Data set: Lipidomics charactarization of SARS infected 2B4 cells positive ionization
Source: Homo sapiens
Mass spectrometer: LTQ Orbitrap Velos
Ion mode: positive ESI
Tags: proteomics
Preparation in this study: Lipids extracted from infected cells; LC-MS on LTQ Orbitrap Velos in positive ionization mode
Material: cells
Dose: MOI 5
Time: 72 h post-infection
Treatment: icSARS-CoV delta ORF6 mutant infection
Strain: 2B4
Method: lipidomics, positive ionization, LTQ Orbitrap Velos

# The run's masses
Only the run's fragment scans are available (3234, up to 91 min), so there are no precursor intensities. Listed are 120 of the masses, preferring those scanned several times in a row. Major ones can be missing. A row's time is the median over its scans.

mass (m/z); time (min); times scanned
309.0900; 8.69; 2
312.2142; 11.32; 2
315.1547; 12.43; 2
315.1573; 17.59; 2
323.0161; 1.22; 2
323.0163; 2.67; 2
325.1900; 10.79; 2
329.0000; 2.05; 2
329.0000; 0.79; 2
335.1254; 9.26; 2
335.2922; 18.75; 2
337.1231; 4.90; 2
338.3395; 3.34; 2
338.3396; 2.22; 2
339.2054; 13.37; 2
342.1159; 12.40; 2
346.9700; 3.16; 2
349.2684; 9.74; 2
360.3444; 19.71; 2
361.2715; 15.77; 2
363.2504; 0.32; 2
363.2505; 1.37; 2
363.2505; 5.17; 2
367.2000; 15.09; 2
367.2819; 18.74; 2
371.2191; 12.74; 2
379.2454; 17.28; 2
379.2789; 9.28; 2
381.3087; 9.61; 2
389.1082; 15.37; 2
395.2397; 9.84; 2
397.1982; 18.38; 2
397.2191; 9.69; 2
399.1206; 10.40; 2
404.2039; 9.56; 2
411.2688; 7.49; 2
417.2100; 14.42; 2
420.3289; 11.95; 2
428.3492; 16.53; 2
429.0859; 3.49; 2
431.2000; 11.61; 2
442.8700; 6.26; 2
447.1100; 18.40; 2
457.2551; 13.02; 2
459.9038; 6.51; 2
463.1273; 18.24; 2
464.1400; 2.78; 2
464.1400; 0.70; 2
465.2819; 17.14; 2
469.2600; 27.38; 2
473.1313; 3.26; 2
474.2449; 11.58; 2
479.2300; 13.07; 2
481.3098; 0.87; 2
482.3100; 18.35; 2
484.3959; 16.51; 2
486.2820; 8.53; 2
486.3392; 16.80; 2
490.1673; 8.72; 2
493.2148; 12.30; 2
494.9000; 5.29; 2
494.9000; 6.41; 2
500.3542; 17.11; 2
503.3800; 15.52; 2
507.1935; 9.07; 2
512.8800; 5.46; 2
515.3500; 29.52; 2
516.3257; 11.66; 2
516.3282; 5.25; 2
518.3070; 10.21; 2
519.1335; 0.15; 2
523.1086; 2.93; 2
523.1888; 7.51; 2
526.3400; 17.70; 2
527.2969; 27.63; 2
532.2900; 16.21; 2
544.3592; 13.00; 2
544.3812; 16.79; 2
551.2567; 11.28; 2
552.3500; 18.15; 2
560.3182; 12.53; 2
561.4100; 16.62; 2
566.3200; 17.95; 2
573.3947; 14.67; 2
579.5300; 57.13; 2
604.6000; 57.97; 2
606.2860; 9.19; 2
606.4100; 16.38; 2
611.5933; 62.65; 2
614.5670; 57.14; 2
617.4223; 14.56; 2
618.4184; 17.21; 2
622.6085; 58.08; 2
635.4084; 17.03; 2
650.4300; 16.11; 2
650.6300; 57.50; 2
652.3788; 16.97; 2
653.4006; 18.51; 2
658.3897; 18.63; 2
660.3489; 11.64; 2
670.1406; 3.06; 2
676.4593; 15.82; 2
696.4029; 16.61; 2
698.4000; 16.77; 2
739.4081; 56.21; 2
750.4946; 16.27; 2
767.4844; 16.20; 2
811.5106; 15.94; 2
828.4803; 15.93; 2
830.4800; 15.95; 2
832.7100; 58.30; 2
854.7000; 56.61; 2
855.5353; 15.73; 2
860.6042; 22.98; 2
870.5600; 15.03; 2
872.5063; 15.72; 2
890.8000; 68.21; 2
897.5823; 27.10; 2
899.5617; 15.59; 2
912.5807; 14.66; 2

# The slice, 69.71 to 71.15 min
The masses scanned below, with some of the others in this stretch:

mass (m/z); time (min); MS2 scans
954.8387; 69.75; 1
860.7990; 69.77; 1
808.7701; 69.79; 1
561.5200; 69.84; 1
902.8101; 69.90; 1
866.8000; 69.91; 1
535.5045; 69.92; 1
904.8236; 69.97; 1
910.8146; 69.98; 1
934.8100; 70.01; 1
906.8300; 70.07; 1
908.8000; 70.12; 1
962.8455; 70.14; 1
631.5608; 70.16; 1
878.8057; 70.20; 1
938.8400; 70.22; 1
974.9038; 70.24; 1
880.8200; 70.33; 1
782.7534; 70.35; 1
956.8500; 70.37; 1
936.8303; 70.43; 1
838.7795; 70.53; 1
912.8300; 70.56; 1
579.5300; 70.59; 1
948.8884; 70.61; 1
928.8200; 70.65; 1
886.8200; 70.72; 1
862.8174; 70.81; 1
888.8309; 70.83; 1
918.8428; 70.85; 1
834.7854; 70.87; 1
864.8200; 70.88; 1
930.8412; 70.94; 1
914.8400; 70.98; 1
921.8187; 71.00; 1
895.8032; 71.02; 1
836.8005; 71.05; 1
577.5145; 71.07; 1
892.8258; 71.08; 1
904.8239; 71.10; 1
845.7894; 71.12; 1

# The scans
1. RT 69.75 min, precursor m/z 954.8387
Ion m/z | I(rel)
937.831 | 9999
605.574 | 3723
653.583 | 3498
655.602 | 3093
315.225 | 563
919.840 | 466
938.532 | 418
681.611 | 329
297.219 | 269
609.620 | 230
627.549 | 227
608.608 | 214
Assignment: Ion formula probably C61H110NO6+. What was isolated is the M+2 isotope of that ion.

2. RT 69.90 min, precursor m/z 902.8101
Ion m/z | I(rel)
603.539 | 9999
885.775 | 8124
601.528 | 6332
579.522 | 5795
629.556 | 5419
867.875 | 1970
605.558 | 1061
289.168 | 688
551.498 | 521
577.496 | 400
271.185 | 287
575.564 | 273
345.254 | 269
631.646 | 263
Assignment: Ion formula C57H108NO6+; adduct and structure open. Class: Glycerolipids.
Fragment ions:
- 551.498: C35H67O4+

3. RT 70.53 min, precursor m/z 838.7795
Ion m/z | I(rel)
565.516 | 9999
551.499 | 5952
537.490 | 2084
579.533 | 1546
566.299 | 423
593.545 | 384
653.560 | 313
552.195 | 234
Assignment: triacylglycerol; TG 49:0; C52H100O6; [M+NH4]+. Only the total of carbons and double bonds is known.
Fragment ions:
- 537.490: C34H65O4+
- 551.499: C35H67O4+
- 565.516: C36H69O4+
- 579.533: C37H71O4+

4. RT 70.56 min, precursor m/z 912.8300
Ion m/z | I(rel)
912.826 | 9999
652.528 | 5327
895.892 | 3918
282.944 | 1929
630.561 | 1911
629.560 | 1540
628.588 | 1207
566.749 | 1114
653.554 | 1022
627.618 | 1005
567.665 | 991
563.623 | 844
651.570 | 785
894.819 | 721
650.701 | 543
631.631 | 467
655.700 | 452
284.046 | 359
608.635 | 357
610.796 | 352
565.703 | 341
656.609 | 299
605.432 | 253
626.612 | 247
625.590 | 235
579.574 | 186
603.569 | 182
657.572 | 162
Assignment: Ion formula probably C59H110NO5+. A better scan would help confirm this.

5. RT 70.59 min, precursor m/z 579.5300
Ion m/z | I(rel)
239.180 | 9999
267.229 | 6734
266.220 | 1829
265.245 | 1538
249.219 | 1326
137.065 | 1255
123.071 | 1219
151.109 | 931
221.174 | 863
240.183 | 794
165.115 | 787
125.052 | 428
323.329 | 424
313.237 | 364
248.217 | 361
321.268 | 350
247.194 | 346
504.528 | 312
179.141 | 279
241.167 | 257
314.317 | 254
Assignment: Ion formula probably C37H71O4+.
Fragment ions:
- 221.174: C11H25O4+
- 239.180: C18H23+
- 249.219: C17H29O+
- 267.229: C17H31O2+
- 323.329: C22H43O+

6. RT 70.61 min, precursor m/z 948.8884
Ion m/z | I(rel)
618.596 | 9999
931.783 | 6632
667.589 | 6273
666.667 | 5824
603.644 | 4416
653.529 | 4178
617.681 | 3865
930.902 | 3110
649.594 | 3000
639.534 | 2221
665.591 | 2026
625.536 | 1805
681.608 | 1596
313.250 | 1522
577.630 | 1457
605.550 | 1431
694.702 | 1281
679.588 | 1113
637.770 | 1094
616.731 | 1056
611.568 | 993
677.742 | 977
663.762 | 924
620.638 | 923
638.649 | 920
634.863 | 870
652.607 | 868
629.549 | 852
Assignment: Ion formula probably C60H118NO6+. Class: Glycerolipids.
Fragment ions:
- 313.250: C22H33O+
- 577.630: C40H81O+
- 603.644: C42H83O+
- 605.550: C39H73O4+
- 620.638: C41H82NO2+
- 625.536: C38H73O6+
- 638.649: C41H84NO3+
- 666.667: C43H88NO3+
- 667.589: C41H79O6+
- 679.588: C42H79O6+
- 694.702: C45H92NO3+

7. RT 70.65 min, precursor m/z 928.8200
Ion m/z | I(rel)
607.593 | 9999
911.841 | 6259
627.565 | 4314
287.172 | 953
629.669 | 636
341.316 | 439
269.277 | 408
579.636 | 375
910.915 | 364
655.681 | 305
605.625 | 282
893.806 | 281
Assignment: Ion formula probably C59H110NO6+.
Fragment ions:
- 341.316: C25H41+
- 607.593: C40H79O3+
- 627.565: C42H75O3+

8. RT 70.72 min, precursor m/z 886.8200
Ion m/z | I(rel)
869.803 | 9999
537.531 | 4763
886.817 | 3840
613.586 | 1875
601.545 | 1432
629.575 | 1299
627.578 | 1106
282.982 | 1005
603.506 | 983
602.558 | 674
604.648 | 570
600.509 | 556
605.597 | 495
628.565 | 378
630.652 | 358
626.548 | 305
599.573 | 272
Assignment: Ion formula probably C57H108NO5+. A better scan would help confirm this.

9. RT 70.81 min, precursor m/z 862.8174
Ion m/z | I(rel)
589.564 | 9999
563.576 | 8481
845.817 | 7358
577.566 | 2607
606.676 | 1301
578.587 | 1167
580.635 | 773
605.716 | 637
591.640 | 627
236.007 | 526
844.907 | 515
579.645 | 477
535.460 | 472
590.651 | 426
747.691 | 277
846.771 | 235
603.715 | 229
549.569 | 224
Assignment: Ion formula probably C55H108NO5+. A better scan would help confirm this.
Fragment ions:
- 563.576: C38H75O2+
- 578.587: C38H76NO2+
- 579.645: C40H83O+
- 580.635: C39H82NO+
- 590.651: C41H84N+
- 591.640: C41H83O+

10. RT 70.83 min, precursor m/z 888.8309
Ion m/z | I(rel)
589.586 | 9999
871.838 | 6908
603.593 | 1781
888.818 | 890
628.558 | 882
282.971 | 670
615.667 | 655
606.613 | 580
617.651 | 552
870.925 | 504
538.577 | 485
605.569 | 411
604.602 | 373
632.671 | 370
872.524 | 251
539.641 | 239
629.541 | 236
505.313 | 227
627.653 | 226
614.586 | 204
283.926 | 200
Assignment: Ion formula probably C57H110NO5+. A better scan would help confirm this.
Fragment ions:
- 589.586: C40H77O2+
- 606.613: C40H80NO2+
- 617.651: C43H85O+

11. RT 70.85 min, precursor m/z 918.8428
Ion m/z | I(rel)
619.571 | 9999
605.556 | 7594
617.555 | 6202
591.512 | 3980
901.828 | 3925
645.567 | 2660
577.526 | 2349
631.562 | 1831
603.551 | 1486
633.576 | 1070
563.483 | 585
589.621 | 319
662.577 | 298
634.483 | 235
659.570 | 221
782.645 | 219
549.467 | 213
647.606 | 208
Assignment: Ion formula C58H112NO6+; adduct and structure open.

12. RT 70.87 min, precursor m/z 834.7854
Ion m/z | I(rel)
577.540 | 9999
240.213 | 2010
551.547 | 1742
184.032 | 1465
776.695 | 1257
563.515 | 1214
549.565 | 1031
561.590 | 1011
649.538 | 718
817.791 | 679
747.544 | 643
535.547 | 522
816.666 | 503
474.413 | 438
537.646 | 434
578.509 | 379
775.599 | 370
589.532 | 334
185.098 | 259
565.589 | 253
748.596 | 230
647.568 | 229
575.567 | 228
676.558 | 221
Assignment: Ion formula probably C53H104NO5+.
Fragment ions:
- 474.413: C27H56NO5+
- 535.547: C36H71O2+
- 561.590: C39H77O+

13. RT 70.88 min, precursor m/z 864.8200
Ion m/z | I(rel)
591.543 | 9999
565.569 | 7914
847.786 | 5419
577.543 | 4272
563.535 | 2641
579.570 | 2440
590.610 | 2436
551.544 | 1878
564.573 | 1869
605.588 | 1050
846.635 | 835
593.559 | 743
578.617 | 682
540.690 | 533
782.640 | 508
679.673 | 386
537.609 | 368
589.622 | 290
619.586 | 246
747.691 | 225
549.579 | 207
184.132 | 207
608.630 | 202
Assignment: Ion formula probably C55H108NO5+. What was isolated is the M+2 isotope of that ion.

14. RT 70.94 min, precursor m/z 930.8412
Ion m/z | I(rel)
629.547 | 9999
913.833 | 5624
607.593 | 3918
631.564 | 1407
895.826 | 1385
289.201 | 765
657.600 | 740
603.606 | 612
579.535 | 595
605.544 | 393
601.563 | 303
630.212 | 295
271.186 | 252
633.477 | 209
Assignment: Ion formula C59H112NO6+; adduct and structure open. Class: Glycerolipids.
Fragment ions:
- 289.201: C15H29O5+
- 579.535: C37H71O4+
- 603.606: C41H79O2+
- 607.593: C40H79O3+
- 629.547: C41H73O4+
- 631.564: C41H75O4+
- 657.600: C40H81O6+

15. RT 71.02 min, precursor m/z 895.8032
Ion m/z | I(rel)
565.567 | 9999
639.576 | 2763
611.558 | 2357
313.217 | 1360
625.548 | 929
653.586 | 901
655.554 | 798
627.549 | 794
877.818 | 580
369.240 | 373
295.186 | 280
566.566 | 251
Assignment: Likely formula C59H106O5 ([M+H]+, ion C59H107O5+). Class: Glycerolipids. A better scan would help confirm this.
Fragment ions:
- 313.217: C21H29O2+
- 565.567: C41H73+
- 611.558: C38H75O5+
- 625.548: C42H73O3+
- 653.586: C44H77O3+

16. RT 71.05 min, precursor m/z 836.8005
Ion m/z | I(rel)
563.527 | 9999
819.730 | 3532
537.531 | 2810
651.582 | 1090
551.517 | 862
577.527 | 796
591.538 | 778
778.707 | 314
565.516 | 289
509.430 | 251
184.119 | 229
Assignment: Ion formula C53H106NO5+; adduct and structure open. Class: Glycerolipids.

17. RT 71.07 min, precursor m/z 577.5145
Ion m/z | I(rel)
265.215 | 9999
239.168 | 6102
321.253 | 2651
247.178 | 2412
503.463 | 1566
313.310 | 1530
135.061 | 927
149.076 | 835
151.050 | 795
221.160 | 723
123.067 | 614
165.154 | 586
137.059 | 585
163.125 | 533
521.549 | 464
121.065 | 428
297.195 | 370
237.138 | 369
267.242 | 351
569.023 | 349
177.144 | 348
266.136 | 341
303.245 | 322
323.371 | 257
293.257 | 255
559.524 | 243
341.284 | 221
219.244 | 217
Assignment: Ion formula C37H69O4+; adduct and structure open. A better scan would help confirm this.

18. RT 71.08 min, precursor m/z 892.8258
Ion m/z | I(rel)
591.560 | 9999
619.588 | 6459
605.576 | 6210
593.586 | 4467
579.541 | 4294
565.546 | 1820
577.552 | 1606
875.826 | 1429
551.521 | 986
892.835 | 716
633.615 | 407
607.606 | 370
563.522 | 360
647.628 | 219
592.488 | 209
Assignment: Ion formula probably C56H110NO6+. A better scan would help confirm this.
Fragment ions:
- 577.552: C38H73O3+
- 593.586: C39H77O3+
- 633.615: C42H81O3+
- 892.835: C56H110NO6+ precursor

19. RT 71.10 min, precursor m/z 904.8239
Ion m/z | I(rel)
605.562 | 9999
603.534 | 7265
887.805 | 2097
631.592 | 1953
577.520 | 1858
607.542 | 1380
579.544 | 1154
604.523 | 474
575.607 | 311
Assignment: Ion formula probably C57H110NO6+. Class: Glycerolipids.
Fragment ions:
- 577.520: C37H69O4+
- 603.534: C39H71O4+
- 604.523: C38H70NO4+
- 631.592: C42H79O3+
- 887.805: C57H107O6+

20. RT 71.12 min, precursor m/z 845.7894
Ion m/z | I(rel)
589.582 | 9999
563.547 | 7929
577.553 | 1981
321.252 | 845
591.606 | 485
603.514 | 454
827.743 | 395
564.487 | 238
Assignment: Ion formula probably C55H105O5+.

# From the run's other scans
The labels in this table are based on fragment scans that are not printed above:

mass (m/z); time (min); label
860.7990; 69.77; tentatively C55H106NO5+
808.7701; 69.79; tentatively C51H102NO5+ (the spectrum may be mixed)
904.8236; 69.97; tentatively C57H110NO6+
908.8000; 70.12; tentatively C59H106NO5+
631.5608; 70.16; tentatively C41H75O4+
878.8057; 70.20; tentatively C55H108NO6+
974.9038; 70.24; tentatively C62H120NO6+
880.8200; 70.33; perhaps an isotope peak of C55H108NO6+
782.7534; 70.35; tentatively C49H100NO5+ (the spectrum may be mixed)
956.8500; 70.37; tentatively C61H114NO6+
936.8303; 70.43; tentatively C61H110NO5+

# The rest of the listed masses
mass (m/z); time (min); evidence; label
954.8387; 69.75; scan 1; perhaps an isotope peak of C61H110NO6+
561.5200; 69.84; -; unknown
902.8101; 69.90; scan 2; C57H108NO6+
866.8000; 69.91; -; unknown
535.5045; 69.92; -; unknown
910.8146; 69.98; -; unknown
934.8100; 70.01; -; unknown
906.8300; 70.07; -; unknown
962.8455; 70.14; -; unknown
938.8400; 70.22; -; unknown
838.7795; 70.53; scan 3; TG 49:0, C52H100O6 [M+NH4]+
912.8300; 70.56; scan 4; tentatively C59H110NO5+
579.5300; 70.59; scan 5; tentatively C37H71O4+
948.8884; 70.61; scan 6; tentatively C60H118NO6+
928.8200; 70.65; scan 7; tentatively C59H110NO6+
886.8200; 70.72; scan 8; tentatively C57H108NO5+
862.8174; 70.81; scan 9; tentatively C55H108NO5+
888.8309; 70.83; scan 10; tentatively C57H110NO5+
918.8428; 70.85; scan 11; probably C58H112NO6+
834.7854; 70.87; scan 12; tentatively C53H104NO5+
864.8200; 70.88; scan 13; perhaps an isotope peak of C55H108NO5+
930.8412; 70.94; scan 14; C59H112NO6+
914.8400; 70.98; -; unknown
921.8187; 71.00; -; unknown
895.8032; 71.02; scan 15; probably C59H106O5 [M+H]+
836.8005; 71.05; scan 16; C53H106NO5+
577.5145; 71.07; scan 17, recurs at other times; probably C37H69O4+ (perhaps background, or a peak's tail)
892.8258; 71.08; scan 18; tentatively C56H110NO6+
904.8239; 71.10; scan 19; tentatively C57H110NO6+
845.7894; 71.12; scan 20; tentatively C55H105O5+